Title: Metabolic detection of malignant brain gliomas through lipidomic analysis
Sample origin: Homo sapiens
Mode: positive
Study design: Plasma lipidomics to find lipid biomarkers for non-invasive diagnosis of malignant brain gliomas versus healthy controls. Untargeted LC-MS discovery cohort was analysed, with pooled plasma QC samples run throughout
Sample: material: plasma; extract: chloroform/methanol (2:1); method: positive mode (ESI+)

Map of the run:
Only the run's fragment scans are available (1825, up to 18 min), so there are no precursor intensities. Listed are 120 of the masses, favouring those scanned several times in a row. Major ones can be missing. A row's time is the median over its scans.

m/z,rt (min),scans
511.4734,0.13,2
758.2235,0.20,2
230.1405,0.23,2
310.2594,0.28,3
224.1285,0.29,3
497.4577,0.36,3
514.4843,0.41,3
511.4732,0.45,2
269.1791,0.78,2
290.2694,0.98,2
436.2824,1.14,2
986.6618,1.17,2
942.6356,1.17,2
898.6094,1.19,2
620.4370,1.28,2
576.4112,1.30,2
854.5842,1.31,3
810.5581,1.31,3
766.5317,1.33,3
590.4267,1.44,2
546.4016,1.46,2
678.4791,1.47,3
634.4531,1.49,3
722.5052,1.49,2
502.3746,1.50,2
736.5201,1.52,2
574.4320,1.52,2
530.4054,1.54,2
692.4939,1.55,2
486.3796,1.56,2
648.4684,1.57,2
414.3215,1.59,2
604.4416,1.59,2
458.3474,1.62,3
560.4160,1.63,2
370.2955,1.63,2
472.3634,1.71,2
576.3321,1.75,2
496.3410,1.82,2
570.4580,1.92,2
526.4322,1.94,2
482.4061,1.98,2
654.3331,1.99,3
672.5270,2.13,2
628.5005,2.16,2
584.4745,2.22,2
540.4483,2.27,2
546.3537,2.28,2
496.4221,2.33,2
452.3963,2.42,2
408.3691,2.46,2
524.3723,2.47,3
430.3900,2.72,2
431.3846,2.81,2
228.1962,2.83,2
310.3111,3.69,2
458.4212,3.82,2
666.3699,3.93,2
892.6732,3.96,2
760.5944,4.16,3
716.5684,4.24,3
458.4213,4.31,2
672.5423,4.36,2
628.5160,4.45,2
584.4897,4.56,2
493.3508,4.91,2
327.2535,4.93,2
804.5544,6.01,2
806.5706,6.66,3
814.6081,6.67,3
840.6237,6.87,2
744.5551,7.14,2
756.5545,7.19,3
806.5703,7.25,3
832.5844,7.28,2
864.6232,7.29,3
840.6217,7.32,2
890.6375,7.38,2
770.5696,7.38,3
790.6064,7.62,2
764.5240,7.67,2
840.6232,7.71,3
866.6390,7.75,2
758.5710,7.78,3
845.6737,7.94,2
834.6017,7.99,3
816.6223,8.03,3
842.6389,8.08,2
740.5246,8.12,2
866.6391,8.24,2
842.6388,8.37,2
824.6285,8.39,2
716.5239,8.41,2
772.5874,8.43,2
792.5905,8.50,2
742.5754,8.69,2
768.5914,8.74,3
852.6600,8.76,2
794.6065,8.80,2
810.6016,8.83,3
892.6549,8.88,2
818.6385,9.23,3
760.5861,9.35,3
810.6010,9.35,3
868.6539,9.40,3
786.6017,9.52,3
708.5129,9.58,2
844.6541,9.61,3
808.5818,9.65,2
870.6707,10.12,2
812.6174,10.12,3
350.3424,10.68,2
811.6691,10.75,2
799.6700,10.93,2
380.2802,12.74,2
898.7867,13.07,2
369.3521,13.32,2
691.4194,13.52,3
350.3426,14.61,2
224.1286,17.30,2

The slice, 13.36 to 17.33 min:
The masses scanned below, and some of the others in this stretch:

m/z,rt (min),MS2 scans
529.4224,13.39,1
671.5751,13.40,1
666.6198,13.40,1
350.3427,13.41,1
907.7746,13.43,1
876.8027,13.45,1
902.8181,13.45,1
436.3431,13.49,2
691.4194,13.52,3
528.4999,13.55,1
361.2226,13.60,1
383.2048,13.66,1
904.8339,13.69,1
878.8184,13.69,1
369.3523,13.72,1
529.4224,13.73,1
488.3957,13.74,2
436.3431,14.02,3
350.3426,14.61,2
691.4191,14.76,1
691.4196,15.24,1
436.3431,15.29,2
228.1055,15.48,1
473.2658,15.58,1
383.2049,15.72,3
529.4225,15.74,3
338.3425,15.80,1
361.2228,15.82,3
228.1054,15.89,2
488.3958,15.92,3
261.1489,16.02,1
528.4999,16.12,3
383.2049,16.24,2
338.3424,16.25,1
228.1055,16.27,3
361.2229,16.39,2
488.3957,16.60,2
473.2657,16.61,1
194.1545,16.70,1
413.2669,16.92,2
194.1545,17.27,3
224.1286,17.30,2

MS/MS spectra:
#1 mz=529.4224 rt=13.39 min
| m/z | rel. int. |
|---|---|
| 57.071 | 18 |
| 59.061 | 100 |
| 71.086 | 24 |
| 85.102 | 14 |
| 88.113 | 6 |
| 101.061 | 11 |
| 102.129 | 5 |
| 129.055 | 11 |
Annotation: Best ion formula, uncertain: C29H57N2O6+. This ion alone may not settle the call.
Peaks:
- 57.071: C4H9+
- 59.061: C2H7N2+
- 71.086: C5H11+
- 85.102: C6H13+
- 88.113: C5H14N+
- 101.061: C5H9O2+
- 102.129: C6H16N+
- 129.055: C6H9O3+

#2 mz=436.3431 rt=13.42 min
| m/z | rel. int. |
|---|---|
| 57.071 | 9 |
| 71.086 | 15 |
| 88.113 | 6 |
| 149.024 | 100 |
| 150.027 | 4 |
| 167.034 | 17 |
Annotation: Likely formula C26H42O4 ([M+NH4]+, ion C26H46NO4+). Likely class: Benzene and substituted derivatives.
Peaks:
- 57.071: C4H9+
- 71.086: C5H11+
- 149.024: C8H5O3+
- 167.034: C8H7O4+
Possible structures for C26H42O4 [M+NH4]+ (probability):
- Dinonyl phthalate, CCCCCCCCCOC(=O)c1ccccc1C(=O)OCCCCCCCCC (0.11)
- Octyl decyl phthalate, CCCCCCCCCCOC(=O)c1ccccc1C(=O)OCCCCCCCC (0.05)
- 1-O-heptyl 2-O-undecyl benzene-1,2-dicarboxylate, CCCCCCCCCCCOC(=O)c1ccccc1C(=O)OCCCCCCC (0.04)
- bis(2-ethylheptyl) benzene-1,2-dicarboxylate, CCCCCC(CC)COC(=O)c1ccccc1C(=O)OCC(CC)CCCCC (0.03)
- not listed (0.77)

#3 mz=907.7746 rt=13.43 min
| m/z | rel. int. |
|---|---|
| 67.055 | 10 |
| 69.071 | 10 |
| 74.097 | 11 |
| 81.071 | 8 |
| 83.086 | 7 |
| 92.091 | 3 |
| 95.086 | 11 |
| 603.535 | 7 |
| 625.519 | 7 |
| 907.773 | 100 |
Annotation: The ion is C57H104NaO6+. Likely class: Glycerolipids.
Peaks:
- 67.055: C5H7+
- 69.071: C5H9+
- 81.071: C6H9+
- 83.086: C6H11+
- 95.086: C7H11+
- 603.535: C37H72NaO4+
- 625.519: C39H70NaO4+
- 907.773: precursor

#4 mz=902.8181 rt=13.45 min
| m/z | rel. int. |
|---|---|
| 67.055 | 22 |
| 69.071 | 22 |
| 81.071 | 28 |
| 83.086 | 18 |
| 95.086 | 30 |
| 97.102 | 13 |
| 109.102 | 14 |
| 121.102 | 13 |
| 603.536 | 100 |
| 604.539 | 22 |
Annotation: Level 3: TG 54:3 | C57H104O6 | [M+NH4]+.
Peaks:
- 67.055: C5H7+
- 69.071: C5H9+
- 81.071: C6H9+
- 83.086: C6H11+
- 95.086: C7H11+
- 97.102: C7H13+
- 109.102: C8H13+
- 121.102: C9H13+
- 603.536: C39H71O4+

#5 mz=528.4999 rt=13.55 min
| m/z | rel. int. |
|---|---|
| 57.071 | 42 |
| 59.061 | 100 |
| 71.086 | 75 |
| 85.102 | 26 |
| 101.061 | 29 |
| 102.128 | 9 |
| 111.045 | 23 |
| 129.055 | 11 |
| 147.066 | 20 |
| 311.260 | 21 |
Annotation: Likely formula C32H62O4 ([M+NH4]+, ion C32H66NO4+). Likely class: Fatty Acyls.
Peaks:
- 57.071: C4H9+
- 71.086: C5H11+
- 85.102: C6H13+
- 101.061: C5H9O2+
- 111.045: C6H7O2+
- 129.055: C6H9O3+
- 147.066: C6H11O4+
Possible structures for C32H62O4 [M+NH4]+ (probability):
- bis(11-methyldodecyl) hexanedioate, CC(C)CCCCCCCCCCOC(=O)CCCCC(=O)OCCCCCCCCCCC(C)C (0.16)
- ditridecyl hexanedioate, CCCCCCCCCCCCCOC(=O)CCCCC(=O)OCCCCCCCCCCCCC (0.12)
- not listed (0.72)

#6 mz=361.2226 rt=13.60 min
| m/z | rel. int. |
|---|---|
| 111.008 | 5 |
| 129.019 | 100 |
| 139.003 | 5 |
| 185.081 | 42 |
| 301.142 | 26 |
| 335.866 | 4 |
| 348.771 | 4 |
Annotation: [M+H]+ of C18H32O7, probably Tributyl citrate, CCCCOC(=O)CC(O)(CC(=O)OCCCC)C(=O)OCCCC. Likely class: Carboxylic acids and derivatives.
Peaks:
- 111.008: C5H3O3+
- 129.019: C5H5O4+
- 185.081: C9H13O4+
Possible structures for C18H32O7 [M+H]+ (probability):
- Tributyl citrate, CCCCOC(=O)CC(O)(CC(=O)OCCCC)C(=O)OCCCC (0.86)
- tris(2-methylpropyl) 2-hydroxypropane-1,2,3-tricarboxylate, CC(C)COC(=O)CC(O)(CC(=O)OCC(C)C)C(=O)OCC(C)C (0.04)
- not listed (0.10)

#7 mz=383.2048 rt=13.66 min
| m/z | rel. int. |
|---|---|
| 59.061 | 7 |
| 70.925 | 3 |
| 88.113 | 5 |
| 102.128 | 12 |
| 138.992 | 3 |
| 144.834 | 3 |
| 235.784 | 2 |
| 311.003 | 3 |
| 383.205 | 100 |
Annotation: Best ion formula, uncertain: C18H32NaO7+. This scan alone may not settle the call.

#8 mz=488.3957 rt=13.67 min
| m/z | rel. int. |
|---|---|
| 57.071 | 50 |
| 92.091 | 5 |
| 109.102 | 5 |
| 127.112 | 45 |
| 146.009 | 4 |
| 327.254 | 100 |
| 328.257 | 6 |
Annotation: Best ion formula, uncertain: C27H54NO6+.
Peaks:
- 57.071: C4H9+
- 109.102: C8H13+
- 127.112: C8H15O+
- 327.254: C19H35O4+

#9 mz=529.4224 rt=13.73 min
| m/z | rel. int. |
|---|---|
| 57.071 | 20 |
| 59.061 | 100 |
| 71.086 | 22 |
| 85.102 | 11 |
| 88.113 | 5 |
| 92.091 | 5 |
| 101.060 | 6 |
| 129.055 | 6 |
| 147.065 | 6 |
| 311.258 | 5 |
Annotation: Best ion formula, uncertain: C29H57N2O6+. This ion alone may not settle the call.
Peaks:
- 57.071: C4H9+
- 59.061: C2H7N2+
- 71.086: C5H11+
- 85.102: C6H13+
- 88.113: C5H14N+
- 101.060: C5H9O2+
- 129.055: C6H9O3+
- 147.065: C6H11O4+

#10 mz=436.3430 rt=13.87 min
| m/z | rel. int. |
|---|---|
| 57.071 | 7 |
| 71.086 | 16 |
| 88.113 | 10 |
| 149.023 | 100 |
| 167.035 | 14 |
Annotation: Likely formula C26H42O4 ([M+NH4]+, ion C26H46NO4+). Likely class: Benzene and substituted derivatives.
Peaks:
- 57.071: C4H9+
- 71.086: C5H11+
- 149.023: C8H5O3+
- 167.035: C8H7O4+
Possible structures for C26H42O4 [M+NH4]+ (probability):
- Dinonyl phthalate, CCCCCCCCCOC(=O)c1ccccc1C(=O)OCCCCCCCCC (0.11)
- Octyl decyl phthalate, CCCCCCCCCCOC(=O)c1ccccc1C(=O)OCCCCCCCC (0.05)
- 1-O-heptyl 2-O-undecyl benzene-1,2-dicarboxylate, CCCCCCCCCCCOC(=O)c1ccccc1C(=O)OCCCCCCC (0.04)
- bis(2-ethylheptyl) benzene-1,2-dicarboxylate, CCCCCC(CC)COC(=O)c1ccccc1C(=O)OCC(CC)CCCCC (0.03)
- not listed (0.77)

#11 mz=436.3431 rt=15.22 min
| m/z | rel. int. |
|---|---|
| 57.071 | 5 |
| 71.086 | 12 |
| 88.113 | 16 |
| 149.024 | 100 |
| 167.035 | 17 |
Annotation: Likely formula C26H42O4 ([M+NH4]+, ion C26H46NO4+). Likely class: Benzene and substituted derivatives.
Peaks:
- 57.071: C4H9+
- 71.086: C5H11+
- 149.024: C8H5O3+
- 167.035: C8H7O4+
Possible structures for C26H42O4 [M+NH4]+ (probability):
- Dinonyl phthalate, CCCCCCCCCOC(=O)c1ccccc1C(=O)OCCCCCCCCC (0.11)
- Octyl decyl phthalate, CCCCCCCCCCOC(=O)c1ccccc1C(=O)OCCCCCCCC (0.05)
- 1-O-heptyl 2-O-undecyl benzene-1,2-dicarboxylate, CCCCCCCCCCCOC(=O)c1ccccc1C(=O)OCCCCCCC (0.04)
- bis(2-ethylheptyl) benzene-1,2-dicarboxylate, CCCCCC(CC)COC(=O)c1ccccc1C(=O)OCC(CC)CCCCC (0.03)
- not listed (0.77)

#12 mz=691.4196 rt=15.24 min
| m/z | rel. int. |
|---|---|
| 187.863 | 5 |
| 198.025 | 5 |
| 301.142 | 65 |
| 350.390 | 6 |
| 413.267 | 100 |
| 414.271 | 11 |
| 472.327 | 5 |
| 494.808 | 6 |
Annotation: Likely formula C40H60O8 ([M+Na]+, ion C40H60NaO8+).
Peaks:
- 301.142: C16H22NaO4+
- 413.267: C24H38NaO4+

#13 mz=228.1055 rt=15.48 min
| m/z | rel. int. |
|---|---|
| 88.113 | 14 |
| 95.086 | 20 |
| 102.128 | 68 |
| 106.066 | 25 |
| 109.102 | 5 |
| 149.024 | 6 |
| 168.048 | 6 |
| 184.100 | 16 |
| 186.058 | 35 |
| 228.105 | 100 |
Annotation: Best ion formula, uncertain: C11H18NO2S+. The call may need more than this one scan.
Peaks:
- 88.113: C5H14N+
- 95.086: C7H11+
- 106.066: C7H8N+
- 109.102: C8H13+
- 168.048: C8H10NOS+ loss of C3H8O
- 186.058: C8H12NO2S+ loss of C3H6
- 228.105: precursor

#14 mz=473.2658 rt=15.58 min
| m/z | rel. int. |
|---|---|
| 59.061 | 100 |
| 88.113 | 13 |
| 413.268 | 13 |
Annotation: Low-mass fragments fit 88.113 C5H14N+, 59.061 C2H7N2+. No formula scored well. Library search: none.

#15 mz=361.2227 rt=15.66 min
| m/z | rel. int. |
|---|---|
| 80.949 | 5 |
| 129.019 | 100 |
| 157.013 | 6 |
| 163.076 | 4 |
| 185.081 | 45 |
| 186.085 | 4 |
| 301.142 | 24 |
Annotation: [M+H]+ of C18H32O7, probably Tributyl citrate, CCCCOC(=O)CC(O)(CC(=O)OCCCC)C(=O)OCCCC. Likely class: Carboxylic acids and derivatives.
Peaks:
- 129.019: C5H5O4+
- 157.013: C6H5O5+
- 163.076: C10H11O2+
- 185.081: C9H13O4+
Possible structures for C18H32O7 [M+H]+ (probability):
- Tributyl citrate, CCCCOC(=O)CC(O)(CC(=O)OCCCC)C(=O)OCCCC (0.87)
- tris(2-methylpropyl) 2-hydroxypropane-1,2,3-tricarboxylate, CC(C)COC(=O)CC(O)(CC(=O)OCC(C)C)C(=O)OCC(C)C (0.04)
- not listed (0.09)

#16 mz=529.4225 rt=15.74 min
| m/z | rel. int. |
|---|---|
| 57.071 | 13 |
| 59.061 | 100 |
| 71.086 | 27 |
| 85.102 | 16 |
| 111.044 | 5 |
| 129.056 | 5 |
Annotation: Best ion formula, uncertain: C29H57N2O6+. This ion alone may not settle the call.
Peaks:
- 57.071: C4H9+
- 59.061: C2H7N2+
- 71.086: C5H11+
- 85.102: C6H13+
- 111.044: C6H7O2+
- 129.056: C6H9O3+

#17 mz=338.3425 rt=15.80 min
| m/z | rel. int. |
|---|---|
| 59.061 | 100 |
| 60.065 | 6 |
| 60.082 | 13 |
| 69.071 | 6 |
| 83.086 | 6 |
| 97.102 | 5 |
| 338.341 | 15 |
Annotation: Best ion formula, uncertain: C22H44NO+. The call may need more than this one scan. Some main peaks are unassigned, so the spectrum may be mixed.

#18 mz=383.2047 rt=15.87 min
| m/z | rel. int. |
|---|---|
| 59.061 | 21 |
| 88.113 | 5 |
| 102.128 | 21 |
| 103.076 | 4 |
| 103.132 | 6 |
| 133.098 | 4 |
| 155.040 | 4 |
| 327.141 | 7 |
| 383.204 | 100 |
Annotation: Best ion formula, uncertain: C18H32NaO7+. This scan alone may not settle the call.

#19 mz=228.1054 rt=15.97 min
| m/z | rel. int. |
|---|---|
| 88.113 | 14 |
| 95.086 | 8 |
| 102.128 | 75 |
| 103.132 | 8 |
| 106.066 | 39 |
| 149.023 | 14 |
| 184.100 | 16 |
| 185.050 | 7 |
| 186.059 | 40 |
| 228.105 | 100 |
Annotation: Losses from the precursor: C3H6 to 186.059. Low-mass fragments fit 106.066 C7H8N+, 102.128 C6H16N+, 95.086 C7H11+, 88.113 C5H14N+. No formula scored well. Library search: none.

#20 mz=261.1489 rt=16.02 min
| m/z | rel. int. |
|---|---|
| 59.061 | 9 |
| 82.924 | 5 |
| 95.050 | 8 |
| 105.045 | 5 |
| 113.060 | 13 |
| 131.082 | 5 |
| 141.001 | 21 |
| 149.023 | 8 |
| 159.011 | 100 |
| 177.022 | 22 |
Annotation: Best ion formula, uncertain: C16H21O3+. The call may need more than this one scan. Some main peaks are unassigned, so the spectrum may be mixed.

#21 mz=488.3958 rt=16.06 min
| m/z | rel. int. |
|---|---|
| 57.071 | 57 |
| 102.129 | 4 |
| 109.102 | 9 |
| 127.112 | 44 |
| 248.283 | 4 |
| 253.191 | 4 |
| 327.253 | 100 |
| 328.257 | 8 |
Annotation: Low-mass fragments fit 127.112 C8H15O+, 109.102 C8H13+. No formula scored well. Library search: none.

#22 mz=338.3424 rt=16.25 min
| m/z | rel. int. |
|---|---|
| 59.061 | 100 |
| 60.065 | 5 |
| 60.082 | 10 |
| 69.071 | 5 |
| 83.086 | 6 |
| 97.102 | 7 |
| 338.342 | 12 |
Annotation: Low-mass fragments fit 97.102 C7H13+, 83.086 C6H11+, 69.071 C5H9+. No formula scored well. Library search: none.

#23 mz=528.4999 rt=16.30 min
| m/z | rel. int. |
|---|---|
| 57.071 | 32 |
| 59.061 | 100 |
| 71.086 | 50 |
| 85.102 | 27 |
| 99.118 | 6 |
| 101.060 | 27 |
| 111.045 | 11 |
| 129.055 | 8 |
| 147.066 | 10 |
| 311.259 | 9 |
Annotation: Likely formula C32H62O4 ([M+NH4]+, ion C32H66NO4+). Likely class: Fatty Acyls.
Peaks:
- 57.071: C4H9+
- 71.086: C5H11+
- 85.102: C6H13+
- 99.118: C7H15+
- 101.060: C5H9O2+
- 111.045: C6H7O2+
- 129.055: C6H9O3+
- 147.066: C6H11O4+
Possible structures for C32H62O4 [M+NH4]+ (probability):
- bis(11-methyldodecyl) hexanedioate, CC(C)CCCCCCCCCCOC(=O)CCCCC(=O)OCCCCCCCCCCC(C)C (0.16)
- ditridecyl hexanedioate, CCCCCCCCCCCCCOC(=O)CCCCC(=O)OCCCCCCCCCCCCC (0.12)
- not listed (0.72)

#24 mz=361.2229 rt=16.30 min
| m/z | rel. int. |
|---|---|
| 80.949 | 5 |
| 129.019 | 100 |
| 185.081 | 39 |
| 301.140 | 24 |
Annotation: [M+H]+ of C18H32O7, probably Tributyl citrate, CCCCOC(=O)CC(O)(CC(=O)OCCCC)C(=O)OCCCC. Likely class: Carboxylic acids and derivatives.
Peaks:
- 129.019: C5H5O4+
- 185.081: C9H13O4+
Possible structures for C18H32O7 [M+H]+ (probability):
- Tributyl citrate, CCCCOC(=O)CC(O)(CC(=O)OCCCC)C(=O)OCCCC (0.87)
- tris(2-methylpropyl) 2-hydroxypropane-1,2,3-tricarboxylate, CC(C)COC(=O)CC(O)(CC(=O)OCC(C)C)C(=O)OCC(C)C (0.04)
- not listed (0.09)

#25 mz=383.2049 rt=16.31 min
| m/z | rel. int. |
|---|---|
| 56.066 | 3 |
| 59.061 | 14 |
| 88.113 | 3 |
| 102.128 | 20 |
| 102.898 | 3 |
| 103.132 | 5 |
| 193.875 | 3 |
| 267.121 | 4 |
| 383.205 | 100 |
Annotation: Best ion formula, uncertain: C18H32NaO7+. This scan alone may not settle the call.

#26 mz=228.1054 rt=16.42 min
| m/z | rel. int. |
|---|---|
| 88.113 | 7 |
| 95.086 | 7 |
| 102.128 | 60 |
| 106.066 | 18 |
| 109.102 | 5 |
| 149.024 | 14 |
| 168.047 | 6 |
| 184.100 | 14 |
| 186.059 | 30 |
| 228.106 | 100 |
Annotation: Best ion formula, uncertain: C11H18NO2S+. The call may need more than this one scan.

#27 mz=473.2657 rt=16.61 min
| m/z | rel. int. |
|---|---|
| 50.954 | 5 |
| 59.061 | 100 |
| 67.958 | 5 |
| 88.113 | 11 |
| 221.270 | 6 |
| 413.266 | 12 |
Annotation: Low-mass fragments fit 88.113 C5H14N+, 59.061 C2H7N2+. Ranked ion formulas (unconfirmed): C26H37N2O6+ 0.49. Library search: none.

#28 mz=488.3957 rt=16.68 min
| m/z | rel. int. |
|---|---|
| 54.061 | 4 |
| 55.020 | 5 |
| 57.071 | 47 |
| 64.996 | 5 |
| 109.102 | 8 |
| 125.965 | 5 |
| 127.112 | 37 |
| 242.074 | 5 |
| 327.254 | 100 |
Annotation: Best ion formula, uncertain: C27H54NO6+.
Peaks:
- 57.071: C4H9+
- 109.102: C8H13+
- 127.112: C8H15O+
- 327.254: C19H35O4+

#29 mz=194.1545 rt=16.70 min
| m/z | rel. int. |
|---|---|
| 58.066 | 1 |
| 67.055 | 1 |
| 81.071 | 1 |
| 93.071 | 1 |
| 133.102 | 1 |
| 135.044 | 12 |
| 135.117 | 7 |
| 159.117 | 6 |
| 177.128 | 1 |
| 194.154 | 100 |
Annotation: Likely formula C12H19NO ([M+H]+, ion C12H20NO+).

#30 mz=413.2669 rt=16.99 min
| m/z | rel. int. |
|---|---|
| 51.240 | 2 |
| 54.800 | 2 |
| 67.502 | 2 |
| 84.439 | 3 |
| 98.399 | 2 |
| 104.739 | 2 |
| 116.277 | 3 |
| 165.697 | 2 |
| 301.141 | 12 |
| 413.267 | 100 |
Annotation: The ion is C24H38NaO4+. This scan alone may not settle the call.

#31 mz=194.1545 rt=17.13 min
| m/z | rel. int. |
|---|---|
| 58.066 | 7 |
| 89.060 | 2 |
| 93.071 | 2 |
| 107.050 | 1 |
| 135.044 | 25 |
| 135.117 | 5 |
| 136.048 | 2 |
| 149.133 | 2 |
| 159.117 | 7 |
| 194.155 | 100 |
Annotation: Likely formula C12H19NO ([M+H]+, ion C12H20NO+).

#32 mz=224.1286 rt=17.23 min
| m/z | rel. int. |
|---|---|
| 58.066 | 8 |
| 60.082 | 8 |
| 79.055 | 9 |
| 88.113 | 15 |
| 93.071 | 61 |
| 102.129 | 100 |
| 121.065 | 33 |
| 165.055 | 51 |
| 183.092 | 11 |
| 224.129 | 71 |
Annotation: The ion is C12H18NO3+.
Peaks:
- 58.066: C3H8N+
- 60.082: C3H10N+
- 79.055: C6H7+
- 88.113: C5H14N+
- 93.071: C7H9+
- 121.065: C8H9O+
- 165.055: C9H9O3+ loss of C3H9N
- 224.129: precursor

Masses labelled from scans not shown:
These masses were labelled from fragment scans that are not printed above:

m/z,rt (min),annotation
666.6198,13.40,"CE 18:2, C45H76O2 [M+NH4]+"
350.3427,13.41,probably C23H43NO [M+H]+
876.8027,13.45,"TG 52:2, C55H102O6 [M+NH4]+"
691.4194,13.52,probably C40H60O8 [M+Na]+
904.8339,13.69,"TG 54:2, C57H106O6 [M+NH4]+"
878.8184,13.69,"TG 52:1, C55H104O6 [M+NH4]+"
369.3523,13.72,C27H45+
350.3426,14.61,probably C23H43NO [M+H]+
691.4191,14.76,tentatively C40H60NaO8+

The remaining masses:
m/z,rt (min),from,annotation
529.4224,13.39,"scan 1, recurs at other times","tentatively C29H57N2O6+ (perhaps background, or a peak's tail)"
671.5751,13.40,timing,probably [M+Na]+ of the molecule that gives 666.6198 (CE 18:2)
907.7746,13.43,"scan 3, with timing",probably [M+Na]+ of the molecule that gives 902.8181 (TG 54:3)
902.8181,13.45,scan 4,"TG 54:3, C57H104O6 [M+NH4]+"
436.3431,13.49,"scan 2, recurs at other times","probably C26H42O4 [M+NH4]+ (perhaps background, or a peak's tail)"
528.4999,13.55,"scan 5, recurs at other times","probably C32H62O4 [M+NH4]+ (perhaps background, or a peak's tail)"
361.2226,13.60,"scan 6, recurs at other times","likely Tributyl citrate, C18H32O7 [M+H]+, usually a lab contaminant (perhaps background, or a peak's tail)"
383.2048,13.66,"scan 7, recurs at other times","tentatively C18H32NaO7+ (perhaps background, or a peak's tail)"
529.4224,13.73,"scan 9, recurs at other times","tentatively C29H57N2O6+ (perhaps background, or a peak's tail)"
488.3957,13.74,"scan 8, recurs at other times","tentatively C27H54NO6+ (perhaps background, or a peak's tail)"
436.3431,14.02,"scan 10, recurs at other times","probably C26H42O4 [M+NH4]+ (perhaps background, or a peak's tail)"
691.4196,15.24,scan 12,probably C40H60O8 [M+Na]+
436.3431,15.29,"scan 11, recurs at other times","probably C26H42O4 [M+NH4]+ (perhaps background, or a peak's tail)"
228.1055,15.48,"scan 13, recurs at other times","tentatively C11H18NO2S+ (perhaps background, or a peak's tail)"
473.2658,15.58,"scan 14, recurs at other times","not assigned (perhaps background, or a peak's tail)"
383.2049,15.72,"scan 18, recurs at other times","tentatively C18H32NaO7+ (perhaps background, or a peak's tail)"
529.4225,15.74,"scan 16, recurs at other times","tentatively C29H57N2O6+ (perhaps background, or a peak's tail)"
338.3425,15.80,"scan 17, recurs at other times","tentatively C22H44NO+ (the spectrum may be mixed) (perhaps background, or a peak's tail)"
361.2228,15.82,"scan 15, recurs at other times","likely Tributyl citrate, C18H32O7 [M+H]+, usually a lab contaminant (perhaps background, or a peak's tail)"
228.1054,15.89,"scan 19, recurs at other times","not assigned (perhaps background, or a peak's tail)"
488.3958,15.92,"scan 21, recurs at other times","not assigned (perhaps background, or a peak's tail)"
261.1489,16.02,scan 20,tentatively C16H21O3+ (the spectrum may be mixed)
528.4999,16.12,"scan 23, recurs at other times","probably C32H62O4 [M+NH4]+ (perhaps background, or a peak's tail)"
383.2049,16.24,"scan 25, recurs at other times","tentatively C18H32NaO7+ (perhaps background, or a peak's tail)"
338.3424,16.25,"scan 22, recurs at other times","not assigned (perhaps background, or a peak's tail)"
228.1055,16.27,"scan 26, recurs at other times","tentatively C11H18NO2S+ (perhaps background, or a peak's tail)"
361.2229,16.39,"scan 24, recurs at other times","likely Tributyl citrate, C18H32O7 [M+H]+, usually a lab contaminant (perhaps background, or a peak's tail)"
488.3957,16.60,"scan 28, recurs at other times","tentatively C27H54NO6+ (perhaps background, or a peak's tail)"
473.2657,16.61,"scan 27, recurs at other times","not assigned (perhaps background, or a peak's tail)"
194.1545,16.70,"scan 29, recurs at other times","probably C12H19NO [M+H]+ (perhaps background, or a peak's tail)"
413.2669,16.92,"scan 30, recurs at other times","probably C24H38NaO4+ (perhaps background, or a peak's tail)"
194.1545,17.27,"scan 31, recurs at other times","probably C12H19NO [M+H]+ (perhaps background, or a peak's tail)"
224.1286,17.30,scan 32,C12H18NO3+

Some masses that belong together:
- At 13.40 min, 2 masses probably come from one molecule, CE 18:2 (C45H76O2): 666.6198 [M+NH4]+ and 671.5751 [M+Na]+.
- At 13.45 min, 2 masses probably come from one molecule, TG 54:3 (C57H104O6): 902.8181 [M+NH4]+ and 907.7746 [M+Na]+.